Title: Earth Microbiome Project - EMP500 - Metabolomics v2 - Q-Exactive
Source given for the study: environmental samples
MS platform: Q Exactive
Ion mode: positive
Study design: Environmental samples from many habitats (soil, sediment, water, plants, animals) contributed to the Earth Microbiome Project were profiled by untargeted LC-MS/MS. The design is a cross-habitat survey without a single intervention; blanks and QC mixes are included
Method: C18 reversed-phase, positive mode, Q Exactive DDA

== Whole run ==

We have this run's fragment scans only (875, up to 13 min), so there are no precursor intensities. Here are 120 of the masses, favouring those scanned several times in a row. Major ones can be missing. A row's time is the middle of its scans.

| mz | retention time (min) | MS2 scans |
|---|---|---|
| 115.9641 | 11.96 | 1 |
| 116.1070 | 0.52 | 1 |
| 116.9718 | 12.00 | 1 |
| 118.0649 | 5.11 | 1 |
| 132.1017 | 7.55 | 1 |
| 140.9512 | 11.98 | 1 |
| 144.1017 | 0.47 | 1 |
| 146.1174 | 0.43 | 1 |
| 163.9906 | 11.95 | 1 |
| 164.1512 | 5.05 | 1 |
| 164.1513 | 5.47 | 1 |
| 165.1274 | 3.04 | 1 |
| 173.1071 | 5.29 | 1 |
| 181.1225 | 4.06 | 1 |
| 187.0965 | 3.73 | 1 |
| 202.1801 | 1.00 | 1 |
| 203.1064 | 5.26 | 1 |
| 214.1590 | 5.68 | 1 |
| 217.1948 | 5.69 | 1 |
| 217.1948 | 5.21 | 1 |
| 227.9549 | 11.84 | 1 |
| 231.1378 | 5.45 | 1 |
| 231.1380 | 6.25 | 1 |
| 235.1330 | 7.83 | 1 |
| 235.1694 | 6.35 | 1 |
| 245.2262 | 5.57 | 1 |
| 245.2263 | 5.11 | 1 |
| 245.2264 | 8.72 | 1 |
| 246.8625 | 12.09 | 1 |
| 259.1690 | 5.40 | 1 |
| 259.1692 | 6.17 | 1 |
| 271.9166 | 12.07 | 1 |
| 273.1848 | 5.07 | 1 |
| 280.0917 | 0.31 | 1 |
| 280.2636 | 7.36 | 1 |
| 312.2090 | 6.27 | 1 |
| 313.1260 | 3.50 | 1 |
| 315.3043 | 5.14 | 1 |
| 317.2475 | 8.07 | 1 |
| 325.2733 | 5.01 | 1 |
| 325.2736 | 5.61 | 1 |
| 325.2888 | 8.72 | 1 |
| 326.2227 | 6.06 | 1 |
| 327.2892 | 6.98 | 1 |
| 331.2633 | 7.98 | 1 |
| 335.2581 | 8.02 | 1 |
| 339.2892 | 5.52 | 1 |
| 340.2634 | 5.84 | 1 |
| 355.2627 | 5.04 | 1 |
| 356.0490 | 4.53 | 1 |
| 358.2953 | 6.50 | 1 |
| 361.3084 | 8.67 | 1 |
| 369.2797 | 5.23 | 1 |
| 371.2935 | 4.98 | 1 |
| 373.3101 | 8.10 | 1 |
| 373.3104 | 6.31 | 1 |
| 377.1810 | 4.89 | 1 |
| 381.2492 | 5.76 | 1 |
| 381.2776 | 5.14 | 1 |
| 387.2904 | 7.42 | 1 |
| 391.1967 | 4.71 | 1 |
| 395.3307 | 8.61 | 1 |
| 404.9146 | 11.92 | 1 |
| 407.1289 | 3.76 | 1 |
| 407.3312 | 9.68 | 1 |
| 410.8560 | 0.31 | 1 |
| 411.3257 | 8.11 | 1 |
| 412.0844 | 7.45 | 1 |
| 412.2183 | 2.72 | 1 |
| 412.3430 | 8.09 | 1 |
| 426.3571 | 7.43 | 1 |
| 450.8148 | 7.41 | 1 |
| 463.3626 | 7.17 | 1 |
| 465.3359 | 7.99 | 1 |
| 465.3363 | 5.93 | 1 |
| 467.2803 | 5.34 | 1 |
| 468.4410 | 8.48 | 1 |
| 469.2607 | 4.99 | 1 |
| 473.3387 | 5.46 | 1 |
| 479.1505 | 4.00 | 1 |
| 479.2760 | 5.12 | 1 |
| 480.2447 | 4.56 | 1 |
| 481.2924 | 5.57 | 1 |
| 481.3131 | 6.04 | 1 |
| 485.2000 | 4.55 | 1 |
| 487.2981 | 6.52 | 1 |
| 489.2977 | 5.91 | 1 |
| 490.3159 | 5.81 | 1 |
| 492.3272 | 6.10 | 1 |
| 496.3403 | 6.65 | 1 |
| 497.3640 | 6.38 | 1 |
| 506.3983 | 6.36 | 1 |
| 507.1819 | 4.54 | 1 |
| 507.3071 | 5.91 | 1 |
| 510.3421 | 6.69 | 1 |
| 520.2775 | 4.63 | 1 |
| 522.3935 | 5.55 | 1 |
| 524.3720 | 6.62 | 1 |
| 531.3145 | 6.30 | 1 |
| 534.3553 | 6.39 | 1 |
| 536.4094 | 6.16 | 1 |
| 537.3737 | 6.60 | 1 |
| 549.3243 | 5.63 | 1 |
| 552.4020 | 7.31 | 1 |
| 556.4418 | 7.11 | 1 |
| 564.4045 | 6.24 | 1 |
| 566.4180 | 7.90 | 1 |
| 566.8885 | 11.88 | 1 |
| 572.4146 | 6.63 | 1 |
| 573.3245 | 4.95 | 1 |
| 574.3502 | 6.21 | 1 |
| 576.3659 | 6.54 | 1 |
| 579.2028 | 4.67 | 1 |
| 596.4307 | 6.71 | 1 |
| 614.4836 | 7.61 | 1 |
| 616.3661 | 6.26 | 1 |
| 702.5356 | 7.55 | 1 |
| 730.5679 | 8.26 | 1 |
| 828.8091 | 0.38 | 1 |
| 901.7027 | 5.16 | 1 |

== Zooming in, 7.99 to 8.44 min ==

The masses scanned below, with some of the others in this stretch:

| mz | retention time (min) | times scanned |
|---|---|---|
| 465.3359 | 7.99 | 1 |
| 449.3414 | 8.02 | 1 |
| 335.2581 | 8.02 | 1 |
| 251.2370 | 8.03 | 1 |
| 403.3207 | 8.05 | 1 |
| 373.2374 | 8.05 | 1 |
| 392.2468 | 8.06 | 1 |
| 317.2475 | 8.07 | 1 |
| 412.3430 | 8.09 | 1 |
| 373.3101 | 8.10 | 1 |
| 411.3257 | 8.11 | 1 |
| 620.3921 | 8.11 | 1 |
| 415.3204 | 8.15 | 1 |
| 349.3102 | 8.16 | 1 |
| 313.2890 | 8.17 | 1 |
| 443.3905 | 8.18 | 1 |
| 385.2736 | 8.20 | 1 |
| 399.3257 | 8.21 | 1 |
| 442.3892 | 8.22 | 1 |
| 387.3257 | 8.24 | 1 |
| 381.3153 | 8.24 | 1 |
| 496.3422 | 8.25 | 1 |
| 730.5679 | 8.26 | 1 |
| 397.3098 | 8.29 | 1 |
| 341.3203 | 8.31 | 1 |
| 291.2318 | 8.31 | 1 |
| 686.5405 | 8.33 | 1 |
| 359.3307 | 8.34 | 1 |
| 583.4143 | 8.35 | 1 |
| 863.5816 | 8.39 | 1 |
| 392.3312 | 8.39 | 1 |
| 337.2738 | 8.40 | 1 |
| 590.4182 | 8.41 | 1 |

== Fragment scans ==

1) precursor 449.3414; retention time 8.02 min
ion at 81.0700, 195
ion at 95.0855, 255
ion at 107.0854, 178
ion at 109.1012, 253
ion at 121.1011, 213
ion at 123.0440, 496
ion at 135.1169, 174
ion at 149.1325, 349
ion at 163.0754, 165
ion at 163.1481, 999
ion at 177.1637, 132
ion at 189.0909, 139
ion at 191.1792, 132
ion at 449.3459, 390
Best ion formula, uncertain: C31H45O2+. (p = 0.89). Class: Prenol lipids.
Fragment ions:
- m/z 449.3459 C31H45O2+ (precursor)
- m/z 191.1792 C14H23+
- m/z 189.0909 C12H13O2+
- m/z 177.1637 C13H21+
- m/z 163.1481 C12H19+
- m/z 163.0754 C10H11O2+
- m/z 149.1325 C11H17+
- m/z 123.0440 C7H7O2+
- m/z 109.1012 C8H13+
- m/z 107.0854 C8H11+
- m/z 95.0855 C7H11+
- m/z 81.0700 C6H9+

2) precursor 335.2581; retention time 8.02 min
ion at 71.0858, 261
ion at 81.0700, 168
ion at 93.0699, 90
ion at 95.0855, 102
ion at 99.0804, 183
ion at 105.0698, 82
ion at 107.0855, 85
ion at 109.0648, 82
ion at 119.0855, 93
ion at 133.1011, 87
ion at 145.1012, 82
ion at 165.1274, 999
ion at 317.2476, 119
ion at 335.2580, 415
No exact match. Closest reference: FA 18:2;O ([M+H-H2O]+ 279.2319), shifted by +56.0262 (+C3H4O). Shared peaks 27, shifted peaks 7. Ion formula C21H35O3+. Treat the relationship as a lead only.
Fragment ions:
- m/z 335.2580 C21H35O3+ (precursor)
- m/z 317.2476 C21H33O2+ (H2O lost)
- m/z 165.1274 C11H17O+
- m/z 145.1012 C11H13+
- m/z 133.1011 C10H13+
- m/z 119.0855 C9H11+
- m/z 107.0855 C8H11+
- m/z 105.0698 C8H9+
- m/z 99.0804 C6H11O+
- m/z 95.0855 C7H11+
- m/z 93.0699 C7H9+
- m/z 81.0700 C6H9+
- m/z 71.0858 C5H11+

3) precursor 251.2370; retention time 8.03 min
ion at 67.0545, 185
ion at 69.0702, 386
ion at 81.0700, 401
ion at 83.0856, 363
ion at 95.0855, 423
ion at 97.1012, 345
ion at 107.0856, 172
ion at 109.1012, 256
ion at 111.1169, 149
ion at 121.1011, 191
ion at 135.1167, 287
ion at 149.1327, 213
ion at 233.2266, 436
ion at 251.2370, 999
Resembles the [M+H-H2O]+ spectrum of FA 18:1 (m/z 265.2526); the precursor differs by -CH2. (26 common, 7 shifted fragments) Ion formula C17H31O+.
Fragment ions:
- m/z 251.2370 C17H31O+ (precursor)
- m/z 233.2266 C17H29+ (H2O lost)
- m/z 149.1327 C11H17+
- m/z 111.1169 C8H15+
- m/z 109.1012 C8H13+
- m/z 107.0856 C8H11+
- m/z 97.1012 C7H13+
- m/z 95.0855 C7H11+
- m/z 83.0856 C6H11+
- m/z 81.0700 C6H9+
- m/z 69.0702 C5H9+
- m/z 67.0545 C5H7+

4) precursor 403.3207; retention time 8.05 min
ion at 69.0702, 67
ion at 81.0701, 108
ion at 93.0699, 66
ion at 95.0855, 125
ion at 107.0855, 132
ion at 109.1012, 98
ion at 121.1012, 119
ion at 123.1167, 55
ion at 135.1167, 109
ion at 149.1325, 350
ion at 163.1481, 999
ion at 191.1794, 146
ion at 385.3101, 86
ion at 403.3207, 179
The ion is C26H43O3+. (p = 1.00).
Fragment ions:
- m/z 403.3207 C26H43O3+ (precursor)
- m/z 385.3101 C26H41O2+ (H2O lost)
- m/z 191.1794 C14H23+
- m/z 163.1481 C12H19+
- m/z 149.1325 C11H17+
- m/z 123.1167 C9H15+
- m/z 109.1012 C8H13+
- m/z 107.0855 C8H11+
- m/z 95.0855 C7H11+
- m/z 93.0699 C7H9+
- m/z 81.0701 C6H9+
- m/z 69.0702 C5H9+

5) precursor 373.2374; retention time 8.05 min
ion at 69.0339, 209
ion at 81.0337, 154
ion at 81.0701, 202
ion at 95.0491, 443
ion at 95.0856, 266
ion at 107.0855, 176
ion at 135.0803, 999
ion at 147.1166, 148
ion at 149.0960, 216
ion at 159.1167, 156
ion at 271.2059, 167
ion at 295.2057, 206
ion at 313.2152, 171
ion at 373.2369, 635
The ion is C23H33O4+. (p = 1.00).
Fragment ions:
- m/z 373.2369 C23H33O4+ (precursor)
- m/z 313.2152 C21H29O2+ (C2H4O2 lost)
- m/z 295.2057 C21H27O+ (C2H6O3 lost)
- m/z 271.2059 C19H27O+
- m/z 159.1167 C12H15+
- m/z 149.0960 C10H13O+
- m/z 147.1166 C11H15+
- m/z 135.0803 C9H11O+
- m/z 107.0855 C8H11+
- m/z 95.0856 C7H11+
- m/z 95.0491 C6H7O+
- m/z 81.0701 C6H9+
- m/z 81.0337 C5H5O+
- m/z 69.0339 C4H5O+

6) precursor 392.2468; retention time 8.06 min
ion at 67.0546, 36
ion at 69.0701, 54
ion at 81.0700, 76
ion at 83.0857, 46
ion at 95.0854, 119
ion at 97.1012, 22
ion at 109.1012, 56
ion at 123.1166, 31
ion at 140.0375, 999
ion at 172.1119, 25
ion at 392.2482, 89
Best ion formula, uncertain: C19H38NO5S+. (p = 0.59).
Fragment ions:
- m/z 392.2482 C19H38NO5S+ (precursor)
- m/z 140.0375 C3H10NO3S+
- m/z 109.1012 C8H13+
- m/z 95.0854 C7H11+
- m/z 83.0857 C6H11+
- m/z 81.0700 C6H9+
- m/z 69.0701 C5H9+

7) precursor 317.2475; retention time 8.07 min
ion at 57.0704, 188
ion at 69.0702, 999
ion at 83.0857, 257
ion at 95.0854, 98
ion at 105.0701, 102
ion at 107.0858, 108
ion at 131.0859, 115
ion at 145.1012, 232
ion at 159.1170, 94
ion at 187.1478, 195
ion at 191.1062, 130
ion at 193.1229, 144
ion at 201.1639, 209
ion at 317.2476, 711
The ion is C21H33O2+. (p = 1.00).
Fragment ions:
- m/z 317.2476 C21H33O2+ (precursor)
- m/z 201.1639 C15H21+
- m/z 193.1229 C12H17O2+
- m/z 191.1062 C12H15O2+
- m/z 187.1478 C14H19+
- m/z 159.1170 C12H15+
- m/z 145.1012 C11H13+
- m/z 131.0859 C10H11+
- m/z 107.0858 C8H11+
- m/z 105.0701 C8H9+
- m/z 95.0854 C7H11+
- m/z 83.0857 C6H11+
- m/z 69.0702 C5H9+
- m/z 57.0704 C4H9+

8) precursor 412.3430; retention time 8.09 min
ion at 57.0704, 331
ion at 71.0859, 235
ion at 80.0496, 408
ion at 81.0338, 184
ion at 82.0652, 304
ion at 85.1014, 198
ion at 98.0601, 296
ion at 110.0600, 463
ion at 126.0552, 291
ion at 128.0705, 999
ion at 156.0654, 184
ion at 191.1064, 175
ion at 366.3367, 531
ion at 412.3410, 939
The ion is best explained as C24H46NO4+.
Fragment ions:
- m/z 412.3410 C24H46NO4+ (precursor)
- m/z 366.3367 C23H44NO2+ (CH2O2 lost)
- m/z 191.1064 C12H15O2+
- m/z 156.0654 C7H10NO3+
- m/z 128.0705 C6H10NO2+
- m/z 126.0552 C6H8NO2+
- m/z 110.0600 C6H8NO+
- m/z 98.0601 C5H8NO+
- m/z 85.1014 C6H13+
- m/z 82.0652 C5H8N+
- m/z 81.0338 C5H5O+
- m/z 80.0496 C5H6N+
- m/z 71.0859 C5H11+
- m/z 57.0704 C4H9+

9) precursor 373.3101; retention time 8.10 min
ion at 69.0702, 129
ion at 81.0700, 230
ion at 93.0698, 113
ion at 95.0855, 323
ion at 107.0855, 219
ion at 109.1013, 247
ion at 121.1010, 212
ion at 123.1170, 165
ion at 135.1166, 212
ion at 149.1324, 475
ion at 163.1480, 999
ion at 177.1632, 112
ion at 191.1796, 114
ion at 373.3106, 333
The ion is C25H41O2+. (p = 0.99).
Fragment ions:
- m/z 373.3106 C25H41O2+ (precursor)
- m/z 191.1796 C14H23+
- m/z 177.1632 C13H21+
- m/z 163.1480 C12H19+
- m/z 149.1324 C11H17+
- m/z 123.1170 C9H15+
- m/z 109.1013 C8H13+
- m/z 107.0855 C8H11+
- m/z 95.0855 C7H11+
- m/z 93.0698 C7H9+
- m/z 81.0700 C6H9+
- m/z 69.0702 C5H9+

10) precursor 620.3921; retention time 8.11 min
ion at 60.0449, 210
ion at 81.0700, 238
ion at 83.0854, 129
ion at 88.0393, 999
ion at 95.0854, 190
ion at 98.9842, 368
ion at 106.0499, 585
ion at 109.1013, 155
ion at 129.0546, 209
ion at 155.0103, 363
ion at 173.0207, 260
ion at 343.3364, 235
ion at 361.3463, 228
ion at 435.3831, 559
Formula candidates: C31H59NO9P+, score 0.78. Top candidate: [M+H]+ of C31H58NO9P. Under C31H59NO9P+: fragment formulas: 435.3831 C28H51O3+, 361.3463 C25H45O+, 343.3364 C25H43+, 173.0207 C3H10O6P+, 155.0103 C3H8O5P+, 129.0546 C6H9O3+, 109.1013 C8H13+, 106.0499 C3H8NO3+, 98.9842 H4O4P+, 95.0854 C7H11+, 88.0393 C3H6NO2+, 83.0854 C6H11+, 81.0700 C6H9+, 60.0449 C2H6NO+.

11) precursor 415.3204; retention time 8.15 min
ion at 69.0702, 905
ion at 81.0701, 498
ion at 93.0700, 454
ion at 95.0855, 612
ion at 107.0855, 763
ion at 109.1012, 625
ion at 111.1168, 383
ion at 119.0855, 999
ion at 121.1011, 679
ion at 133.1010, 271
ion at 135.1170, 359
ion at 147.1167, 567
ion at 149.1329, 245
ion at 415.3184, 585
The ion is C27H43O3+. (p = 1.00).
Fragment ions:
- m/z 415.3184 C27H43O3+ (precursor)
- m/z 149.1329 C11H17+
- m/z 147.1167 C11H15+
- m/z 133.1010 C10H13+
- m/z 119.0855 C9H11+
- m/z 111.1168 C8H15+
- m/z 109.1012 C8H13+
- m/z 107.0855 C8H11+
- m/z 95.0855 C7H11+
- m/z 93.0700 C7H9+
- m/z 81.0701 C6H9+
- m/z 69.0702 C5H9+

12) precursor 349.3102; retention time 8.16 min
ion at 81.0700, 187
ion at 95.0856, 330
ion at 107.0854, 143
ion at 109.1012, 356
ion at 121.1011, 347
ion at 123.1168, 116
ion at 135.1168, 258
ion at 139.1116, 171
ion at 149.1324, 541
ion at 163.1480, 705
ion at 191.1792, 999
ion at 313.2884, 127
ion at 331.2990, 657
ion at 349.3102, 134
The ion is C23H41O2+. (p = 0.99).
Fragment ions:
- m/z 349.3102 C23H41O2+ (precursor)
- m/z 331.2990 C23H39O+ (H2O lost)
- m/z 313.2884 C23H37+ (2 H2O lost)
- m/z 191.1792 C14H23+
- m/z 163.1480 C12H19+
- m/z 149.1324 C11H17+
- m/z 139.1116 C9H15O+
- m/z 123.1168 C9H15+
- m/z 109.1012 C8H13+
- m/z 107.0854 C8H11+
- m/z 95.0856 C7H11+
- m/z 81.0700 C6H9+

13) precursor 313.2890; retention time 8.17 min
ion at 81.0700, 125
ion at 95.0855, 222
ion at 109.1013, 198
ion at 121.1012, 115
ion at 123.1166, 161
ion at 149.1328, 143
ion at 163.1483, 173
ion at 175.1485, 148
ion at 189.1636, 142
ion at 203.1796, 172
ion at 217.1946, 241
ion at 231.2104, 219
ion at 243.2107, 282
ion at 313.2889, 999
The ion is C23H37+. (p = 0.90).
Fragment ions:
- m/z 313.2889 C23H37+ (precursor)
- m/z 243.2107 C18H27+ (C5H10 lost)
- m/z 231.2104 C17H27+ (C6H10 lost)
- m/z 217.1946 C16H25+ (C7H12 lost)
- m/z 203.1796 C15H23+
- m/z 189.1636 C14H21+
- m/z 175.1485 C13H19+
- m/z 163.1483 C12H19+
- m/z 149.1328 C11H17+
- m/z 123.1166 C9H15+
- m/z 109.1013 C8H13+
- m/z 95.0855 C7H11+
- m/z 81.0700 C6H9+

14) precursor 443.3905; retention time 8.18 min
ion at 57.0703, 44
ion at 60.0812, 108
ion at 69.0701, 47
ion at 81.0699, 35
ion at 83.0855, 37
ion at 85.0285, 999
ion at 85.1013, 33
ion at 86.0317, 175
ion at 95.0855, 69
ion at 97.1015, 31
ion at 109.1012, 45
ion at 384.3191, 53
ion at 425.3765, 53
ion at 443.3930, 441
Tentatively the lipid CAR 19:0 (C26H51NO4, [M+H]+). The selected precursor is its M+1 isotope peak. (p = 0.68)

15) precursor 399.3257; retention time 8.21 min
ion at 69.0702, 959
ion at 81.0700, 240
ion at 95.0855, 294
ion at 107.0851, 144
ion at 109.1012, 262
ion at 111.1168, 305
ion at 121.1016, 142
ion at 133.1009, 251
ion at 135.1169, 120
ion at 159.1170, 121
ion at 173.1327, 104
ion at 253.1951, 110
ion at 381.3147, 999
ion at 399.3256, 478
The ion is C27H43O2+. (p = 1.00). Class: Steroids and steroid derivatives.
Fragment ions:
- m/z 399.3256 C27H43O2+ (precursor)
- m/z 381.3147 C27H41O+ (H2O lost)
- m/z 253.1951 C19H25+
- m/z 173.1327 C13H17+
- m/z 159.1170 C12H15+
- m/z 133.1009 C10H13+
- m/z 111.1168 C8H15+
- m/z 109.1012 C8H13+
- m/z 107.0851 C8H11+
- m/z 95.0855 C7H11+
- m/z 81.0700 C6H9+
- m/z 69.0702 C5H9+

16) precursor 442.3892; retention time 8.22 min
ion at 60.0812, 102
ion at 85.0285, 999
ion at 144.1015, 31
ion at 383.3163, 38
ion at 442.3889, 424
Level 3: CAR 19:0 | C26H51NO4 | [M+H]+.
Fragment ions:
- m/z 442.3889 C26H52NO4+ (precursor)
- m/z 85.0285 C4H5O2+
- m/z 60.0812 C3H10N+

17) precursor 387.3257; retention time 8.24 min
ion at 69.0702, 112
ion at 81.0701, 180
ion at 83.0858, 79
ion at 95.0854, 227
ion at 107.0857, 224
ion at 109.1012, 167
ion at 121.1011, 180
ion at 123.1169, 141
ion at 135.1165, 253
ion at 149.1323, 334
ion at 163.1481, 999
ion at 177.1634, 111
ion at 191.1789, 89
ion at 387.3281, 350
The ion is C26H43O2+. (p = 0.99). Class: Prenol lipids.
Fragment ions:
- m/z 387.3281 C26H43O2+ (precursor)
- m/z 191.1789 C14H23+
- m/z 177.1634 C13H21+
- m/z 163.1481 C12H19+
- m/z 149.1323 C11H17+
- m/z 123.1169 C9H15+
- m/z 109.1012 C8H13+
- m/z 107.0857 C8H11+
- m/z 95.0854 C7H11+
- m/z 83.0858 C6H11+
- m/z 81.0701 C6H9+
- m/z 69.0702 C5H9+

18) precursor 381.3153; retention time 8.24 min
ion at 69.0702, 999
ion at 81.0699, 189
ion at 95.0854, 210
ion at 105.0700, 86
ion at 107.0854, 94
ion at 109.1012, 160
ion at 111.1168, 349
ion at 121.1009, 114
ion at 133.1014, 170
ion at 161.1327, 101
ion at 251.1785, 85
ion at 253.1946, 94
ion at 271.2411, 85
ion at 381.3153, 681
The ion is C27H41O+. (p = 1.00).
Fragment ions:
- m/z 381.3153 C27H41O+ (precursor)
- m/z 271.2411 C20H31+
- m/z 253.1946 C19H25+
- m/z 251.1785 C19H23+
- m/z 161.1327 C12H17+
- m/z 133.1014 C10H13+
- m/z 111.1168 C8H15+
- m/z 109.1012 C8H13+
- m/z 107.0854 C8H11+
- m/z 105.0700 C8H9+
- m/z 95.0854 C7H11+
- m/z 81.0699 C6H9+
- m/z 69.0702 C5H9+

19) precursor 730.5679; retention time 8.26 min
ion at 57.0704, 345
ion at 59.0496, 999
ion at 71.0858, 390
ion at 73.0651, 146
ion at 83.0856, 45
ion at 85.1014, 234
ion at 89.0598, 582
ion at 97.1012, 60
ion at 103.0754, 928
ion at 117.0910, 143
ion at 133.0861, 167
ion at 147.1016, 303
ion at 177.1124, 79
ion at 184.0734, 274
Likely formula C37H76O12 ([M+NH4]+, ion C37H80NO12+). (p = 0.90). Class: Organooxygen compounds.
Fragment ions:
- m/z 177.1124 C8H17O4+
- m/z 147.1016 C7H15O3+
- m/z 133.0861 C6H13O3+
- m/z 117.0910 C6H13O2+
- m/z 103.0754 C5H11O2+
- m/z 97.1012 C7H13+
- m/z 89.0598 C4H9O2+
- m/z 85.1014 C6H13+
- m/z 83.0856 C6H11+
- m/z 73.0651 C4H9O+
- m/z 71.0858 C5H11+
- m/z 59.0496 C3H7O+
- m/z 57.0704 C4H9+
Possible structures for C37H76O12 [M+NH4]+ (probability):
- CCCCCCCCCCCCCCOCCOCCOCCOCCOCCOCCOCCOCCOCCOCCOCCOC (in silico), p=19%
- CCCCCCCCCCCCCCCOCCOCCOCCOCCOCCOCCOCCOCCOCCOCCOCCO, p=5%
- none of these, p=76%

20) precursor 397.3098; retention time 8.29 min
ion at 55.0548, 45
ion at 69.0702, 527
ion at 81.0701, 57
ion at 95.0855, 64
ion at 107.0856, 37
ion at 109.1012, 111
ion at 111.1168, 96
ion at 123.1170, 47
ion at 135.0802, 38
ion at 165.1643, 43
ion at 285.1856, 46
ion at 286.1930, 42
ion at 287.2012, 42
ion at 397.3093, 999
The ion is C27H41O2+. (p = 1.00). Class: Steroids and steroid derivatives.
Fragment ions:
- m/z 397.3093 C27H41O2+ (precursor)
- m/z 287.2012 C19H27O2+
- m/z 285.1856 C19H25O2+
- m/z 165.1643 C12H21+
- m/z 135.0802 C9H11O+
- m/z 123.1170 C9H15+
- m/z 111.1168 C8H15+
- m/z 109.1012 C8H13+
- m/z 107.0856 C8H11+
- m/z 95.0855 C7H11+
- m/z 81.0701 C6H9+
- m/z 69.0702 C5H9+
- m/z 55.0548 C4H7+

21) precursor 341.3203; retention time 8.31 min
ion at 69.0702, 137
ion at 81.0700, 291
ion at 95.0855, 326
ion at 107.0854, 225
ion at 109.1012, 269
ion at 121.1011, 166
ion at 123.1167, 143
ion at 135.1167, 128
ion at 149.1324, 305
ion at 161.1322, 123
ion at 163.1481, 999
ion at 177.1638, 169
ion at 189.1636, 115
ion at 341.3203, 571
The ion is C25H41+. (p = 1.00).
Fragment ions:
- m/z 341.3203 C25H41+ (precursor)
- m/z 189.1636 C14H21+
- m/z 177.1638 C13H21+
- m/z 163.1481 C12H19+
- m/z 161.1322 C12H17+
- m/z 149.1324 C11H17+
- m/z 123.1167 C9H15+
- m/z 109.1012 C8H13+
- m/z 107.0854 C8H11+
- m/z 95.0855 C7H11+
- m/z 81.0700 C6H9+
- m/z 69.0702 C5H9+

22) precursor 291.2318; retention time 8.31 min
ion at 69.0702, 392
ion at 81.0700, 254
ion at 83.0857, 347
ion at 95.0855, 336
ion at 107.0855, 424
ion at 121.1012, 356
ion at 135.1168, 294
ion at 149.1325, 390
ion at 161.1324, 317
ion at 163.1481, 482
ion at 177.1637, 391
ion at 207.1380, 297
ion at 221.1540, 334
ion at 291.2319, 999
The ion is C19H31O2+. (p = 1.00).
Fragment ions:
- m/z 291.2319 C19H31O2+ (precursor)
- m/z 221.1540 C14H21O2+ (C5H10 lost)
- m/z 207.1380 C13H19O2+ (C6H12 lost)
- m/z 177.1637 C13H21+
- m/z 163.1481 C12H19+
- m/z 161.1324 C12H17+
- m/z 149.1325 C11H17+
- m/z 107.0855 C8H11+
- m/z 95.0855 C7H11+
- m/z 83.0857 C6H11+
- m/z 81.0700 C6H9+
- m/z 69.0702 C5H9+

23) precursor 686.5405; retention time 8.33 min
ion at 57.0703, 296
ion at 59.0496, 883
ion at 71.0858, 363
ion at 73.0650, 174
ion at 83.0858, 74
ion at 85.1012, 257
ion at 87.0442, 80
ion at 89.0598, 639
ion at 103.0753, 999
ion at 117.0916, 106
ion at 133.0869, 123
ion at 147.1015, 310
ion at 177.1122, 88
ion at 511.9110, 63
Likely formula C35H72O11 ([M+NH4]+, ion C35H76NO11+). (p = 0.99).
Fragment ions:
- m/z 177.1122 C8H17O4+
- m/z 147.1015 C7H15O3+
- m/z 133.0869 C6H13O3+
- m/z 117.0916 C6H13O2+
- m/z 103.0753 C5H11O2+
- m/z 89.0598 C4H9O2+
- m/z 87.0442 C4H7O2+
- m/z 85.1012 C6H13+
- m/z 83.0858 C6H11+
- m/z 73.0650 C4H9O+
- m/z 71.0858 C5H11+
- m/z 59.0496 C3H7O+
- m/z 57.0703 C4H9+
Possible structures for C35H72O11 [M+NH4]+ (probability):
- CCCCCCCCCCCCCCOCCOCCOCCOCCOCCOCCOCCOCCOCCOCCOC (in silico), p=19%
- CCCCCCCCCCCCCCCOCCOCCOCCOCCOCCOCCOCCOCCOCCOCCO, p=5%
- none of these, p=76%

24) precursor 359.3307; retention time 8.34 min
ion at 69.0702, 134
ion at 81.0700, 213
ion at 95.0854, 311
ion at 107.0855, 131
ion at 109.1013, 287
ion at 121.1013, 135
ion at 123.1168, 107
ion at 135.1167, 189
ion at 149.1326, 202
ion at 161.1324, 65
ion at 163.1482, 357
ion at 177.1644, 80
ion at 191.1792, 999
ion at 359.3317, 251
The ion is C25H43O+. (p = 0.99).
Fragment ions:
- m/z 359.3317 C25H43O+ (precursor)
- m/z 191.1792 C14H23+
- m/z 177.1644 C13H21+
- m/z 163.1482 C12H19+
- m/z 161.1324 C12H17+
- m/z 149.1326 C11H17+
- m/z 123.1168 C9H15+
- m/z 109.1013 C8H13+
- m/z 107.0855 C8H11+
- m/z 95.0854 C7H11+
- m/z 81.0700 C6H9+
- m/z 69.0702 C5H9+

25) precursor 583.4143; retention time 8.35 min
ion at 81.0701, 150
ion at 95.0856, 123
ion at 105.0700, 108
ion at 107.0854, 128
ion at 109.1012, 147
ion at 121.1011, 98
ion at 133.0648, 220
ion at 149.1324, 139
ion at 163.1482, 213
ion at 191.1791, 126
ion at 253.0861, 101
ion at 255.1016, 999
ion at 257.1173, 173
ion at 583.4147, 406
Best ion formula, uncertain: C40H55O3+. (p = 0.70).
Fragment ions:
- m/z 583.4147 C40H55O3+ (precursor)
- m/z 257.1173 C16H17O3+
- m/z 255.1016 C16H15O3+
- m/z 253.0861 C16H13O3+
- m/z 191.1791 C14H23+
- m/z 163.1482 C12H19+
- m/z 149.1324 C11H17+
- m/z 133.0648 C9H9O+
- m/z 109.1012 C8H13+
- m/z 107.0854 C8H11+
- m/z 105.0700 C8H9+
- m/z 95.0856 C7H11+
- m/z 81.0701 C6H9+

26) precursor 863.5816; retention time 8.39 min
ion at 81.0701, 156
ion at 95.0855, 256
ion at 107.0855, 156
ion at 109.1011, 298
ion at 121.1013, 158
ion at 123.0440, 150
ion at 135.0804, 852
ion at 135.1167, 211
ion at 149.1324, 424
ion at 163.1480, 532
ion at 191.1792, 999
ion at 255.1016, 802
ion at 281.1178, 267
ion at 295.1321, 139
By mass alone: 163.1480 C12H19+, 149.1324 C11H17+, 135.0804 C9H11O+, 123.0440 C7H7O2+, 109.1011 C8H13+, 107.0855 C8H11+, 95.0855 C7H11+, 81.0701 C6H9+.

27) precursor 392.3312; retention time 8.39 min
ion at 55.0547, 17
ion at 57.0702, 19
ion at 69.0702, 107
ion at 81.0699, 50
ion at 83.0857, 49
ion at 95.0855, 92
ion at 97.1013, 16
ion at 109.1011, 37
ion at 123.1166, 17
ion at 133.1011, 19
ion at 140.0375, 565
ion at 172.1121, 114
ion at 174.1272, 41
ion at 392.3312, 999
By mass alone: 174.1272 C12H16N+, 172.1121 C12H14N+, 109.1011 C8H13+, 95.0855 C7H11+, 83.0857 C6H11+, 81.0699 C6H9+, 69.0702 C5H9+.

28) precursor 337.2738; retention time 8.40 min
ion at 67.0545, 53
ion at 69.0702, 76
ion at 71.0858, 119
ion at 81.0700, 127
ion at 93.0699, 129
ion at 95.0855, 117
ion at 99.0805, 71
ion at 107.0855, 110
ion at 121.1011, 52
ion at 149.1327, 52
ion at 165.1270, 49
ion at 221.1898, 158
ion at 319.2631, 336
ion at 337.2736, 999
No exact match. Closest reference: FA 18:3;O ([M+H]+ 295.2268), shifted by +42.0470 (+C3H6). (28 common, 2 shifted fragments) Likely C21H36O3, observed as [M+H]+. Reads as C3H6 more (longer chain). The link is tentative.
Fragment ions:
- m/z 337.2736 C21H37O3+ (precursor)
- m/z 319.2631 C21H35O2+ (H2O lost)
- m/z 221.1898 C15H25O+
- m/z 149.1327 C11H17+
- m/z 107.0855 C8H11+
- m/z 99.0805 C6H11O+
- m/z 95.0855 C7H11+
- m/z 93.0699 C7H9+
- m/z 81.0700 C6H9+
- m/z 71.0858 C5H11+
- m/z 69.0702 C5H9+
- m/z 67.0545 C5H7+

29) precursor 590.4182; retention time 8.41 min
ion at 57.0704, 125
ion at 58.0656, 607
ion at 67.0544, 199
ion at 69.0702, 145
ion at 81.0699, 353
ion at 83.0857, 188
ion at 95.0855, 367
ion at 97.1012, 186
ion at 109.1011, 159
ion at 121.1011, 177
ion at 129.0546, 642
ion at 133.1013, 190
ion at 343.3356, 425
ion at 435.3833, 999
Tentatively the lipid LPE 26:2 (C31H60NO7P, [M+H]+). (p = 0.64).
Fragment ions:
- m/z 435.3833 C28H51O3+
- m/z 343.3356 C25H43+
- m/z 133.1013 C10H13+
- m/z 129.0546 C6H9O3+
- m/z 109.1011 C8H13+
- m/z 97.1012 C7H13+
- m/z 95.0855 C7H11+
- m/z 83.0857 C6H11+
- m/z 81.0699 C6H9+
- m/z 69.0702 C5H9+
- m/z 67.0544 C5H7+
- m/z 58.0656 C3H8N+
- m/z 57.0704 C4H9+

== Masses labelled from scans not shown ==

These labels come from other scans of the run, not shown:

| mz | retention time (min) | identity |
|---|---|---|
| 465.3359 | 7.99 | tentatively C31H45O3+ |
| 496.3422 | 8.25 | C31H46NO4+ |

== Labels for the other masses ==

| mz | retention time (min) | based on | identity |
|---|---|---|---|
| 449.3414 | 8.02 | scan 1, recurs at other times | tentatively C31H45O2+ (perhaps background, or a peak's tail) |
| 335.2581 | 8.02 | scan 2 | C21H35O3+ |
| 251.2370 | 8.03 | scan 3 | C17H31O+ |
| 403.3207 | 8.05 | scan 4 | C26H43O3+ |
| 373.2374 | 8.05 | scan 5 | C23H33O4+ |
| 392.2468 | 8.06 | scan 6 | tentatively C19H38NO5S+ |
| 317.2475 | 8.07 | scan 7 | C21H33O2+ |
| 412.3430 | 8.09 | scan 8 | C24H46NO4+ |
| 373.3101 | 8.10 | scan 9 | C25H41O2+ |
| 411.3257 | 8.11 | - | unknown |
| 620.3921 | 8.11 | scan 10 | unknown |
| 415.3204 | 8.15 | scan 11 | C27H43O3+ |
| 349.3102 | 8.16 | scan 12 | C23H41O2+ |
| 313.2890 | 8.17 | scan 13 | C23H37+ |
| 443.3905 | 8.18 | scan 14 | perhaps an isotope peak of C26H52NO4+ |
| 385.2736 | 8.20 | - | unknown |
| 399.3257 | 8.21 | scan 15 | C27H43O2+ |
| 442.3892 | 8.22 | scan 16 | CAR 19:0, C26H51NO4 [M+H]+ |
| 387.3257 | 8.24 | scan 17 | C26H43O2+ |
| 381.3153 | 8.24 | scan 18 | C27H41O+ |
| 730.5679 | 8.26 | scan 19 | probably C37H76O12 [M+NH4]+ |
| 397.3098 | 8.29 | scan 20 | C27H41O2+ |
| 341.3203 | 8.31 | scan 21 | C25H41+ |
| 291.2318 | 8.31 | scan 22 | C19H31O2+ |
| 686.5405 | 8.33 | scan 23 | probably C35H72O11 [M+NH4]+ |
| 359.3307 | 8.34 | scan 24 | C25H43O+ |
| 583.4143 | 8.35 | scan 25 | tentatively C40H55O3+ |
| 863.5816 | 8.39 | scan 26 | unknown |
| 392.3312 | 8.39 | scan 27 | unknown |
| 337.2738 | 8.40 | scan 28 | probably C21H36O3 [M+H]+ |
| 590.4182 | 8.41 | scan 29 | tentatively LPE 26:2, C31H60NO7P [M+H]+ |